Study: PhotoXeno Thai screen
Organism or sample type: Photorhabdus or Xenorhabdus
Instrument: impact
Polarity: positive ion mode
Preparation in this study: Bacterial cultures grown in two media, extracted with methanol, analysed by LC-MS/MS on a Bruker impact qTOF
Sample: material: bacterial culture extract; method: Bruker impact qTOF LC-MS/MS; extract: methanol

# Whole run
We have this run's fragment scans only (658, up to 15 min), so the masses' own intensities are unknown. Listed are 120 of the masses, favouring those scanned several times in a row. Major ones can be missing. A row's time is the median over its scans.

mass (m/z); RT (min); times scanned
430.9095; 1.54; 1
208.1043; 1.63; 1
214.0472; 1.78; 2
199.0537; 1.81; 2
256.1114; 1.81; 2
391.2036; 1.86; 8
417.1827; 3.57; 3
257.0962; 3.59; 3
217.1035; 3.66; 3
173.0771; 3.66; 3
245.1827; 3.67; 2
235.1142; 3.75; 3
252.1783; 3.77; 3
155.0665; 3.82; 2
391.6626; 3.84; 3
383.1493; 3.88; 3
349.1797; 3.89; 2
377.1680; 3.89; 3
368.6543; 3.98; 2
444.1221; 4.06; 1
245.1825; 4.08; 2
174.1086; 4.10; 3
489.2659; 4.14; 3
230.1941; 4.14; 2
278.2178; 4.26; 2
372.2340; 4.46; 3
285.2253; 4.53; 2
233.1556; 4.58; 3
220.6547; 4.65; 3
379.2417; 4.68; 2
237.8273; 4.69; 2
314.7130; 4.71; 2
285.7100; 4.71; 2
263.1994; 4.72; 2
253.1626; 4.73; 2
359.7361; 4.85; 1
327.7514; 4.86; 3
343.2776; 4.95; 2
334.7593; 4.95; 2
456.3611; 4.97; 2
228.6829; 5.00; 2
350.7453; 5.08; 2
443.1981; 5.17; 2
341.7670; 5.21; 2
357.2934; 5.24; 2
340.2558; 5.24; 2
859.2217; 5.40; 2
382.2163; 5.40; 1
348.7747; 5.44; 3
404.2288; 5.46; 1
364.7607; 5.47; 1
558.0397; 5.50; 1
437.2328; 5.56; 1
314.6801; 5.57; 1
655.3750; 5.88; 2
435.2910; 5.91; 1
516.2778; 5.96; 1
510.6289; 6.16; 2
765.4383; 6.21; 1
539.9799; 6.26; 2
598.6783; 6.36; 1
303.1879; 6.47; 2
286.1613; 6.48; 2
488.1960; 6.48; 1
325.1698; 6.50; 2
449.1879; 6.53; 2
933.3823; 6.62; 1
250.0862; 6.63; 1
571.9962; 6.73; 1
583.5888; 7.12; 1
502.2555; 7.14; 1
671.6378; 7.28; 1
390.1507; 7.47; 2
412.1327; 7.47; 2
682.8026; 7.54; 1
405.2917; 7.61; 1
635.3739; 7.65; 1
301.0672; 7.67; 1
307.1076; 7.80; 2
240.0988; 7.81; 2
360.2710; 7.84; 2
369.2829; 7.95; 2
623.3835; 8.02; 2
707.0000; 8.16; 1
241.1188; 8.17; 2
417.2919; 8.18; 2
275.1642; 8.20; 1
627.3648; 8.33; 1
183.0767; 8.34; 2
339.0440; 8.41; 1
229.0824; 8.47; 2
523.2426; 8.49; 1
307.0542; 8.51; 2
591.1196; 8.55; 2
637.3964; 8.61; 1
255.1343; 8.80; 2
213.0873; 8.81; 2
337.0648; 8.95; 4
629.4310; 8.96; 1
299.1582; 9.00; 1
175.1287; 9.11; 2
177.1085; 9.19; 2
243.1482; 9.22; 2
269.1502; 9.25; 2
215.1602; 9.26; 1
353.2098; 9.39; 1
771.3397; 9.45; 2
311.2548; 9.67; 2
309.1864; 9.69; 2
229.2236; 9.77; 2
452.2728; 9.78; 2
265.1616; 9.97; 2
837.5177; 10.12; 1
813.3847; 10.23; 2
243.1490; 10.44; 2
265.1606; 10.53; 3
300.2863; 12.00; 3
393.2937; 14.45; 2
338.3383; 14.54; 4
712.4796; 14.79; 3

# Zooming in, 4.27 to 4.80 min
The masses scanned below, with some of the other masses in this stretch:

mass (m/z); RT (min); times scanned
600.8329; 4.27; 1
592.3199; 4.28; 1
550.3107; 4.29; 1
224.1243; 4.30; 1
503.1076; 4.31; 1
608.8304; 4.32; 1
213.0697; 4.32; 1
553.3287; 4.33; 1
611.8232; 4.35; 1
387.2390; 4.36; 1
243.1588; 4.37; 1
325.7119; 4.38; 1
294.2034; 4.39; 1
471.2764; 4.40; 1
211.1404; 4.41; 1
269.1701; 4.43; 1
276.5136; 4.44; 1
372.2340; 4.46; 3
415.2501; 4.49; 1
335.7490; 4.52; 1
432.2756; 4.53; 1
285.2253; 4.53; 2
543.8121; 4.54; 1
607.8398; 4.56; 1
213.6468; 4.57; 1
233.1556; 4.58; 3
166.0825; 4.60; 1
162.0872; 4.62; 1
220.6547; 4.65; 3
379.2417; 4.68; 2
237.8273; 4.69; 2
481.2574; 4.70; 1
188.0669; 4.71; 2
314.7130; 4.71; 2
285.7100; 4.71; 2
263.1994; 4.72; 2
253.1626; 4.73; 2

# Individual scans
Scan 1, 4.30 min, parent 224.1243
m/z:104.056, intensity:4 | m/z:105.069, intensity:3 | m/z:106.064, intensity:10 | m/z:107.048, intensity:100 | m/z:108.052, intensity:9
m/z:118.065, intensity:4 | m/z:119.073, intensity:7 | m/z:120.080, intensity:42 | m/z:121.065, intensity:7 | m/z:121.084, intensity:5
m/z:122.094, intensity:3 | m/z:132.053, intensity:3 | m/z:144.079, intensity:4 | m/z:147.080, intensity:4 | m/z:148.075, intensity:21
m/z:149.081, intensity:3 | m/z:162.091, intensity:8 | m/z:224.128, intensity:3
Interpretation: Tentative composition C12H18NO3+. A better scan would help confirm this.
Annotated peaks: 106.064 C7H8N+; 107.048 C7H7O+; 118.065 C8H8N+; 120.080 C8H10N+; 121.065 C8H9O+; 147.080 C10H11O+ loss of C2H7NO2; 148.075 C9H10NO+ loss of C3H8O2; 162.091 C10H12NO+ loss of C2H6O2; 224.128 precursor

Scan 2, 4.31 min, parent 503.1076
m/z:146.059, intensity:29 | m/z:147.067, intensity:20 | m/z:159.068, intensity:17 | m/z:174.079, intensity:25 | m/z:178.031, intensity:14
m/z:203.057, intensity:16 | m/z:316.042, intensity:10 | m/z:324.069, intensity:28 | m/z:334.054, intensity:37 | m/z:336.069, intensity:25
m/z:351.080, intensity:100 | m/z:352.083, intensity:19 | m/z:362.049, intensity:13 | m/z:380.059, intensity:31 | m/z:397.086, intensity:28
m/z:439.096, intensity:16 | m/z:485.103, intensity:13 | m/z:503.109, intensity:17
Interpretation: Likely metal adduct ion.

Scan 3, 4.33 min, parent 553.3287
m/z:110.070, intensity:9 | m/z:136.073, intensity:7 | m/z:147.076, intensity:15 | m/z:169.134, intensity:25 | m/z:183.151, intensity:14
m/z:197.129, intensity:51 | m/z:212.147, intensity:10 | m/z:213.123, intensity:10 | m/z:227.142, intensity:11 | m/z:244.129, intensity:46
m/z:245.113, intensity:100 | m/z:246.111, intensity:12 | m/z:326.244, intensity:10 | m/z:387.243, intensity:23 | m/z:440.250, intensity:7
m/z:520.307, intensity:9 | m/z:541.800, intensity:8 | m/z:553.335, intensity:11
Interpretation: Likely formula C26H44N6O7 ([M+H]+, ion C26H45N6O7+). A better scan would help confirm this.
Chance of each structure for C26H44N6O7 [M+H]+: 0.43 CC(C)CC(N)C(=O)N1CCCC1C(=O)NC(C(=O)N1CCCC1C(=O)NC(CCC(N)=O)C(=O)O)C(C)C; 0.05 CCC(C)C(N)C(=O)N1CCCC1C(=O)NC(C(=O)N1CCCC1C(=O)NC(CCC(N)=O)C(=O)O)C(C)C (in silico); 0.52 something else
Annotated peaks: 110.070 C5H8N3+; 147.076 C5H11N2O3+; 169.134 C9H17N2O+; 197.129 C10H17N2O2+; 213.123 C10H17N2O3+; 227.142 C16H19O+; 246.111 C14H16NO3+; 387.243 C19H35N2O6+; 553.335 precursor

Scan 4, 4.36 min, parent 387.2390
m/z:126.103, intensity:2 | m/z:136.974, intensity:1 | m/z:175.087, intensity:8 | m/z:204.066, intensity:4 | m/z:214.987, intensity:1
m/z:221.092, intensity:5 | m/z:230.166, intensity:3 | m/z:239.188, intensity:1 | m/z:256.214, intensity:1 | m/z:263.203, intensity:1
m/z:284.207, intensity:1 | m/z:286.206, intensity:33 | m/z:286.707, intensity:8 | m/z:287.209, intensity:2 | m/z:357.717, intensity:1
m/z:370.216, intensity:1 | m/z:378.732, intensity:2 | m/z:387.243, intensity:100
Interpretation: Candidate ion formulas, none certain: C18H35N4O3S+ 0.17.

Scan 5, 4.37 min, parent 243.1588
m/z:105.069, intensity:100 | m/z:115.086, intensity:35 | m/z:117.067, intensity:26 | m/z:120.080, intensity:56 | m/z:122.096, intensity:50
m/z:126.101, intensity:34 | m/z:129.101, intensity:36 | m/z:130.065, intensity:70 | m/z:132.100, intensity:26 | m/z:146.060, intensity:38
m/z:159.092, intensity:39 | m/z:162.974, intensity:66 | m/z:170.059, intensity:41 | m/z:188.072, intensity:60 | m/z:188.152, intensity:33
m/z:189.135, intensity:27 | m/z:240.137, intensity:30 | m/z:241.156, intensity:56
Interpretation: No annotation.

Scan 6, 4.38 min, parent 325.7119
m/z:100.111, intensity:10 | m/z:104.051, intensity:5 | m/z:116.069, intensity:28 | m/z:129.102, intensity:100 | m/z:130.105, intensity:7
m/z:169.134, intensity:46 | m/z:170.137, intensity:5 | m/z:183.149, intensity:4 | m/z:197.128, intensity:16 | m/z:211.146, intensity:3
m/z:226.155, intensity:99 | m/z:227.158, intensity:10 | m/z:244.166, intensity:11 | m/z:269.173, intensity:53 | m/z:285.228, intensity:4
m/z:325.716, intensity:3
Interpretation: Fragments with one fitting formula: 116.069 C5H10NO2+, 100.111 C6H14N+.

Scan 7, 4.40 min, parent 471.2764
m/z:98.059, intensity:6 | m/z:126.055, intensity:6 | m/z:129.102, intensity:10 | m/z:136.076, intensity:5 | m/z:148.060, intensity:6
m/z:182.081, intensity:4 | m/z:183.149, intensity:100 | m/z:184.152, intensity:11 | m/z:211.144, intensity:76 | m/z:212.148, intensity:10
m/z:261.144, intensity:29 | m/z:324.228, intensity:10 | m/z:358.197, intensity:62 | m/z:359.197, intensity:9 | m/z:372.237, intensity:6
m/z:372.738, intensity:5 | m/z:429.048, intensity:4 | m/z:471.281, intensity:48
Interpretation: Likely formula C22H38N4O7 ([M+H]+, ion C22H39N4O7+). Likely class: Polypeptides.
Annotated peaks: 98.059 C5H8NO+; 126.055 C6H8NO2+; 129.102 C6H13N2O+; 136.076 C8H10NO+; 148.060 C5H10NO4+; 183.149 C10H19N2O+; 211.144 C11H19N2O2+; 324.228 C17H30N3O3+; 359.197 C20H27N2O4+; 372.237 C19H34NO6+ loss of C3H5N3O; 471.281 precursor

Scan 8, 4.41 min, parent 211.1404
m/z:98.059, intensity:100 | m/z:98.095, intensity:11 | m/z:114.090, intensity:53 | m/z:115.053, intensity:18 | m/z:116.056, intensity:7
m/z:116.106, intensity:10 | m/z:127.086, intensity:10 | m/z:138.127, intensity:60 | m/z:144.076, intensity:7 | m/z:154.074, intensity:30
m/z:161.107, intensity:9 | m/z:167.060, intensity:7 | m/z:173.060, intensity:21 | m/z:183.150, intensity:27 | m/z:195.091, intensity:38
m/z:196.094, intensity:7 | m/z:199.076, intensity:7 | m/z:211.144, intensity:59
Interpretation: Tentatively Cyclo(proline-leucine), CC(C)CC1NC(=O)C2CCCN2C1=O or a related isomer (C11H18N2O2, [M+H]+).
Chance of each structure for C11H18N2O2 [M+H]+: 0.18 Cyclo(proline-leucine), CC(C)CC1NC(=O)C2CCCN2C1=O; 0.82 something else
Annotated peaks: 98.059 C5H8NO+; 98.095 C6H12N+; 114.090 C6H12NO+ loss of C5H7NO; 115.053 C9H7+; 116.106 C6H14NO+ loss of C5H5NO; 127.086 C6H11N2O+ loss of C5H8O; 138.127 C9H16N+ loss of C2H3NO2; 161.107 C10H13N2+; 183.150 C10H19N2O+ loss of CO; 211.144 precursor

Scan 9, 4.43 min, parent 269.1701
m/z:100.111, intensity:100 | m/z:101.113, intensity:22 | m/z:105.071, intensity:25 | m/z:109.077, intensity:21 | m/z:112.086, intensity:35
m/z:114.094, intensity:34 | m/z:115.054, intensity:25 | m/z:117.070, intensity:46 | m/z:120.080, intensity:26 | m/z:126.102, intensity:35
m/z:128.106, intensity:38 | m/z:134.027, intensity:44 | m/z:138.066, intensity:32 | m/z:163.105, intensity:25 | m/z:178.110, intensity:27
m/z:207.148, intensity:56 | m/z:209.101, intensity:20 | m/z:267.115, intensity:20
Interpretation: Fragments with one fitting formula: 163.105 C6H15N2O3+, 100.111 C6H14N+.

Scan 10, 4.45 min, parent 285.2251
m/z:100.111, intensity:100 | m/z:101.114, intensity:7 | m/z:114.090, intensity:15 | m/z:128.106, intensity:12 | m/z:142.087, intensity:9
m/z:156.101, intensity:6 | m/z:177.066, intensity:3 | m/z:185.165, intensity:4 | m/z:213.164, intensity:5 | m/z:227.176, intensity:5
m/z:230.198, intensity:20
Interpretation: Fragments with one fitting formula: 100.111 C6H14N+. Candidate ion formulas, none certain: C14H29N4O2+ 0.10.

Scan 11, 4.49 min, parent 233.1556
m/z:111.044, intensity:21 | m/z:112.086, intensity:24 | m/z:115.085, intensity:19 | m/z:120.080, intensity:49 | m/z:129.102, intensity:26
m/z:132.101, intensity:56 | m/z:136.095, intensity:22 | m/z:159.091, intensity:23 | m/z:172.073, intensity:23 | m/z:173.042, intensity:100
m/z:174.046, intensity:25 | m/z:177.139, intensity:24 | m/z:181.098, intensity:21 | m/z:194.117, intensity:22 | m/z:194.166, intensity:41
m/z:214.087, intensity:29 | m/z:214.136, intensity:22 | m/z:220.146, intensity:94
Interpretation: Fragments with one fitting formula: 136.095 C5H14NO3+.

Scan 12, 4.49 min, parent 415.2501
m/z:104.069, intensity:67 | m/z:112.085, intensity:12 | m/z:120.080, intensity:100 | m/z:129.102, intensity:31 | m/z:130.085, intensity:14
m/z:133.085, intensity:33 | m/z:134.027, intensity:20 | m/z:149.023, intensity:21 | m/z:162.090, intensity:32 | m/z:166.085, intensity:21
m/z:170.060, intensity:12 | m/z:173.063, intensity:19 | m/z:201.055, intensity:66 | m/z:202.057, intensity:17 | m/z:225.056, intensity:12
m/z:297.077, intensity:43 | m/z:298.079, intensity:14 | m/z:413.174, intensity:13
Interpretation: Fragments with one fitting formula: 104.069 C4H10NO2+.

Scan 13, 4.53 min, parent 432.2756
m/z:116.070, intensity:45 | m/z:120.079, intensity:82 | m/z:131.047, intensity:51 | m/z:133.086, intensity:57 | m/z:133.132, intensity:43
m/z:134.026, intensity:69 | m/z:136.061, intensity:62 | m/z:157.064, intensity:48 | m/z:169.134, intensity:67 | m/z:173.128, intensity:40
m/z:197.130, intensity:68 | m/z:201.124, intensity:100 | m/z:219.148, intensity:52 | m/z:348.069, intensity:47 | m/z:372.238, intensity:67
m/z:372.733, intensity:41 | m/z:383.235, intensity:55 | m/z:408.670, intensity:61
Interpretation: Tentative composition C18H42NO10+. A better scan would help confirm this. Much of the strong signal is not assigned to this ion.

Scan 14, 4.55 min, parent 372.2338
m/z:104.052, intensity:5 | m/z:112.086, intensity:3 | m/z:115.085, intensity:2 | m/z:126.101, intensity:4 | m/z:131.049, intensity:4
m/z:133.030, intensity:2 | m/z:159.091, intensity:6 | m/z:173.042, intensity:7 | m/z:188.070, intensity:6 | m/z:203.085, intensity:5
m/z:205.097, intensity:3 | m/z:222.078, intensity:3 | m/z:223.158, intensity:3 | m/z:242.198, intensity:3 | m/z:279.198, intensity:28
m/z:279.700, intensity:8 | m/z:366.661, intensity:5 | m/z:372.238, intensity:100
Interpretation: Fragments with one fitting formula: 115.085 C5H11N2O+.

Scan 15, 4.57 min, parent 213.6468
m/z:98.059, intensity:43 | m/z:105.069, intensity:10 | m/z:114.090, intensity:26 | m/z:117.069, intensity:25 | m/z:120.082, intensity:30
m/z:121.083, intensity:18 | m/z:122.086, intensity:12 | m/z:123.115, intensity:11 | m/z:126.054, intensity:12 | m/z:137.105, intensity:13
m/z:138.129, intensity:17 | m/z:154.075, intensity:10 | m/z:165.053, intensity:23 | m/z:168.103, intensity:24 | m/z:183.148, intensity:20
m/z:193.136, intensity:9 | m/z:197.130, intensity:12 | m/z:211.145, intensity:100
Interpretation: No annotation.

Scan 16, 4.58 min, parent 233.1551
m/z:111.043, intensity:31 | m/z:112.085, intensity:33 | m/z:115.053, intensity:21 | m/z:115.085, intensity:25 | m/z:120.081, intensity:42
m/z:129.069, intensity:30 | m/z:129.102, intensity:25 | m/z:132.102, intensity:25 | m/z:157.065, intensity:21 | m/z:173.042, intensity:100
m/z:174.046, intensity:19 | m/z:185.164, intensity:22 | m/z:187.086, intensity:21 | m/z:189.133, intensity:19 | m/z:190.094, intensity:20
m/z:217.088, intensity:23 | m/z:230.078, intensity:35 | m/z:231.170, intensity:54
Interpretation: Unassigned.

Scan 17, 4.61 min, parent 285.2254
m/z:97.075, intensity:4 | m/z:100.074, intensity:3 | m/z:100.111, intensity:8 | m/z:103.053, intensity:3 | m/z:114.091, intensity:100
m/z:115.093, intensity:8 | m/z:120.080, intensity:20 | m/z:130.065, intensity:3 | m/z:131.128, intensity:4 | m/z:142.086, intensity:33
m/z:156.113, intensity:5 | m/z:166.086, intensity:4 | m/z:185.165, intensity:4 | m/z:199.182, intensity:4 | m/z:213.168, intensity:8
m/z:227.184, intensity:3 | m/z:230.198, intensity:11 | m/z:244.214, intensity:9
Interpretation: Fragments with one fitting formula: 100.111 C6H14N+. Candidate ion formulas, none certain: C14H29N4O2+ 0.16.

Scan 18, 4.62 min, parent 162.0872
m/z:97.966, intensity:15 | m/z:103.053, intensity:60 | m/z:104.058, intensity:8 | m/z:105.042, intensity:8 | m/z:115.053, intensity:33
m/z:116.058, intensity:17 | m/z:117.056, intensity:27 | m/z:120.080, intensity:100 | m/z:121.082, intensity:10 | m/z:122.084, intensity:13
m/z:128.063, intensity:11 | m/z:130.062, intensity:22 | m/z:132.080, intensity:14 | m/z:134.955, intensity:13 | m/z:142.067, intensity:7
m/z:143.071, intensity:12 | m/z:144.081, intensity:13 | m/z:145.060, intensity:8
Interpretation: Neutral losses: CH4O to 130.062.

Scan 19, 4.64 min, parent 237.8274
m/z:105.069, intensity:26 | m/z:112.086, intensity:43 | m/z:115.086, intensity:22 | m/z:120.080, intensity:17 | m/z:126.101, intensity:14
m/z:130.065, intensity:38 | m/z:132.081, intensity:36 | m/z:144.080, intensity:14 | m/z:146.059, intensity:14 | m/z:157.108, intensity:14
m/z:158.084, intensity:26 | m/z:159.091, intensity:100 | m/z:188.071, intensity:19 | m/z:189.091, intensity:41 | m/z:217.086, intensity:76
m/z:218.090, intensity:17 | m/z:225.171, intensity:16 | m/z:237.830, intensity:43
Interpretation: Unassigned.

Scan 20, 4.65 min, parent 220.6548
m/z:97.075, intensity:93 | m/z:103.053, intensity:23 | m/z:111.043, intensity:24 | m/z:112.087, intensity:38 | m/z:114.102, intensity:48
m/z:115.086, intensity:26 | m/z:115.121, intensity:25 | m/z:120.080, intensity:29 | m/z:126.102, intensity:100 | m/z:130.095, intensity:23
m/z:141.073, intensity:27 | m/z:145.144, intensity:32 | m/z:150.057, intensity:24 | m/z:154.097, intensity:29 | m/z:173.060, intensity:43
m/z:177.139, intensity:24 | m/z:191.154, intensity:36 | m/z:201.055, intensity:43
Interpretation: Unassigned.

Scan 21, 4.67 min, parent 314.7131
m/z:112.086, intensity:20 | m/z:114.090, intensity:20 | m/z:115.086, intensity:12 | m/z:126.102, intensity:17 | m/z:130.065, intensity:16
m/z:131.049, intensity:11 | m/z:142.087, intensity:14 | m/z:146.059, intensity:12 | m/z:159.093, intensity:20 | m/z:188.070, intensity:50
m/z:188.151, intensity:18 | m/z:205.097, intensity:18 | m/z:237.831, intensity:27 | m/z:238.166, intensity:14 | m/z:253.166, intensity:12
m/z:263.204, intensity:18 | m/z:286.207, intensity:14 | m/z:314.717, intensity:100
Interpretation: Unknown.

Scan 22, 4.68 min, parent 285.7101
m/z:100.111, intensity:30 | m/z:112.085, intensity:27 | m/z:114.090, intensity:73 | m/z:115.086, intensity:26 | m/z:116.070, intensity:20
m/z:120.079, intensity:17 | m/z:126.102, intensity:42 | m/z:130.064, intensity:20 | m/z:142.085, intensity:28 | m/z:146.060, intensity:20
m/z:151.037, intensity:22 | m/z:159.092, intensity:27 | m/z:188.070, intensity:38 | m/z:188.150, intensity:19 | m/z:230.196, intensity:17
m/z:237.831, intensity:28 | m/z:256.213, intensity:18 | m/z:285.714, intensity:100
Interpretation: No confident match or formula.

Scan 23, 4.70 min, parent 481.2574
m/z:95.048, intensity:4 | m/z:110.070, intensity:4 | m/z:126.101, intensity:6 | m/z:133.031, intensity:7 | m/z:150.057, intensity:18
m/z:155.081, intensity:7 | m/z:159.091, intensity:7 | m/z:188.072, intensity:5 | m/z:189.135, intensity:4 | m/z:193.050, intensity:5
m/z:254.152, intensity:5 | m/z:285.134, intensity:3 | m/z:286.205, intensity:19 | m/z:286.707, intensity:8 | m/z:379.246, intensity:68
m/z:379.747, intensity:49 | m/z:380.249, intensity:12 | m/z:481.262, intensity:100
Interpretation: Tentative composition C20H42NaO11+. Another ion of the same compound would help confirm this. Much of the strong signal is not assigned to this ion.

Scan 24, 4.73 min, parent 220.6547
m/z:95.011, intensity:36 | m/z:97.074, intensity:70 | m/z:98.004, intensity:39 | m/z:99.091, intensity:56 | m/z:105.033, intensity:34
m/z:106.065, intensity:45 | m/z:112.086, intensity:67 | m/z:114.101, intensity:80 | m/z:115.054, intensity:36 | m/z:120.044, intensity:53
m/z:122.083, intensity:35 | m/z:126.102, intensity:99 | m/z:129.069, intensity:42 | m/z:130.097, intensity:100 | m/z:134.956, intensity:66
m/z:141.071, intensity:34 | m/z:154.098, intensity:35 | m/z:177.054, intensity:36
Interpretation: Unknown.

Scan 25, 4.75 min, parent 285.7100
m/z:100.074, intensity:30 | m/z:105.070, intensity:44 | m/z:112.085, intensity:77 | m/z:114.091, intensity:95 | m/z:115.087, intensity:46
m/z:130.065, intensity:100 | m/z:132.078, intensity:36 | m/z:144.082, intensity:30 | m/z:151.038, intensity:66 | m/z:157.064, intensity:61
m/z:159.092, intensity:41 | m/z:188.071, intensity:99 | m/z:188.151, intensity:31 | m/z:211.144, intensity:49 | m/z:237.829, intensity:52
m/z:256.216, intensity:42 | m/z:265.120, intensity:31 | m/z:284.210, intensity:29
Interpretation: No confident match or formula.

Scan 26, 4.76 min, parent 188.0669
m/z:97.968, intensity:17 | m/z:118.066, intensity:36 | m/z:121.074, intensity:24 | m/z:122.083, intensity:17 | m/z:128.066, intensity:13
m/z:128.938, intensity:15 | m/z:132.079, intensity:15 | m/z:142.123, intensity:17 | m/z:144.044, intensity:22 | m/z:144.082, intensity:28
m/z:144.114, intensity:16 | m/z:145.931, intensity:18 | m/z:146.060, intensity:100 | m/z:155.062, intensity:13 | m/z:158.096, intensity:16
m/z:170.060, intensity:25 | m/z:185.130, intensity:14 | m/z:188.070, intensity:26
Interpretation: Tentative composition C9H11NNaO2+. Much of the strong signal is not assigned to this ion.

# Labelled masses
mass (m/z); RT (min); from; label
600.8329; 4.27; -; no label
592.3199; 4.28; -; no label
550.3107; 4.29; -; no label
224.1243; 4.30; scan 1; tentatively C12H18NO3+
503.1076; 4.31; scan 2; probably a metal adduct ion
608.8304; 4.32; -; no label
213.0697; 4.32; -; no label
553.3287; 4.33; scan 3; probably C26H44N6O7 [M+H]+
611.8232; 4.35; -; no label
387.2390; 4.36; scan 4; no label
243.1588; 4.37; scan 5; no label
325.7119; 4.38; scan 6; no label
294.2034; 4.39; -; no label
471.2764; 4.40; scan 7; probably C22H38N4O7 [M+H]+
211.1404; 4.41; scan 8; tentatively Cyclo(proline-leucine) or an isomer, C11H18N2O2 [M+H]+
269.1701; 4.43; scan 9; no label
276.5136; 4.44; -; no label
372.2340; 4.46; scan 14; no label
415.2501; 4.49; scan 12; no label
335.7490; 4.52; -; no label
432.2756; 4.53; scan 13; tentatively C18H42NO10+ (the spectrum may be mixed)
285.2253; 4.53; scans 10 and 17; no label
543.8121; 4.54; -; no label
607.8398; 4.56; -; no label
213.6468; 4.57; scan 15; no label
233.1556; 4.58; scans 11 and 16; no label
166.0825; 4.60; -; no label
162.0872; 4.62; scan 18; no label
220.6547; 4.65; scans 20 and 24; no label
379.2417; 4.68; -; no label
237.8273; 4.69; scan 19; no label
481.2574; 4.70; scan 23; tentatively C20H42NaO11+ (the spectrum may be mixed)
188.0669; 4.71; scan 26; tentatively C9H11NNaO2+ (the spectrum may be mixed)
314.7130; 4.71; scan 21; no label
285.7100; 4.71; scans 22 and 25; no label
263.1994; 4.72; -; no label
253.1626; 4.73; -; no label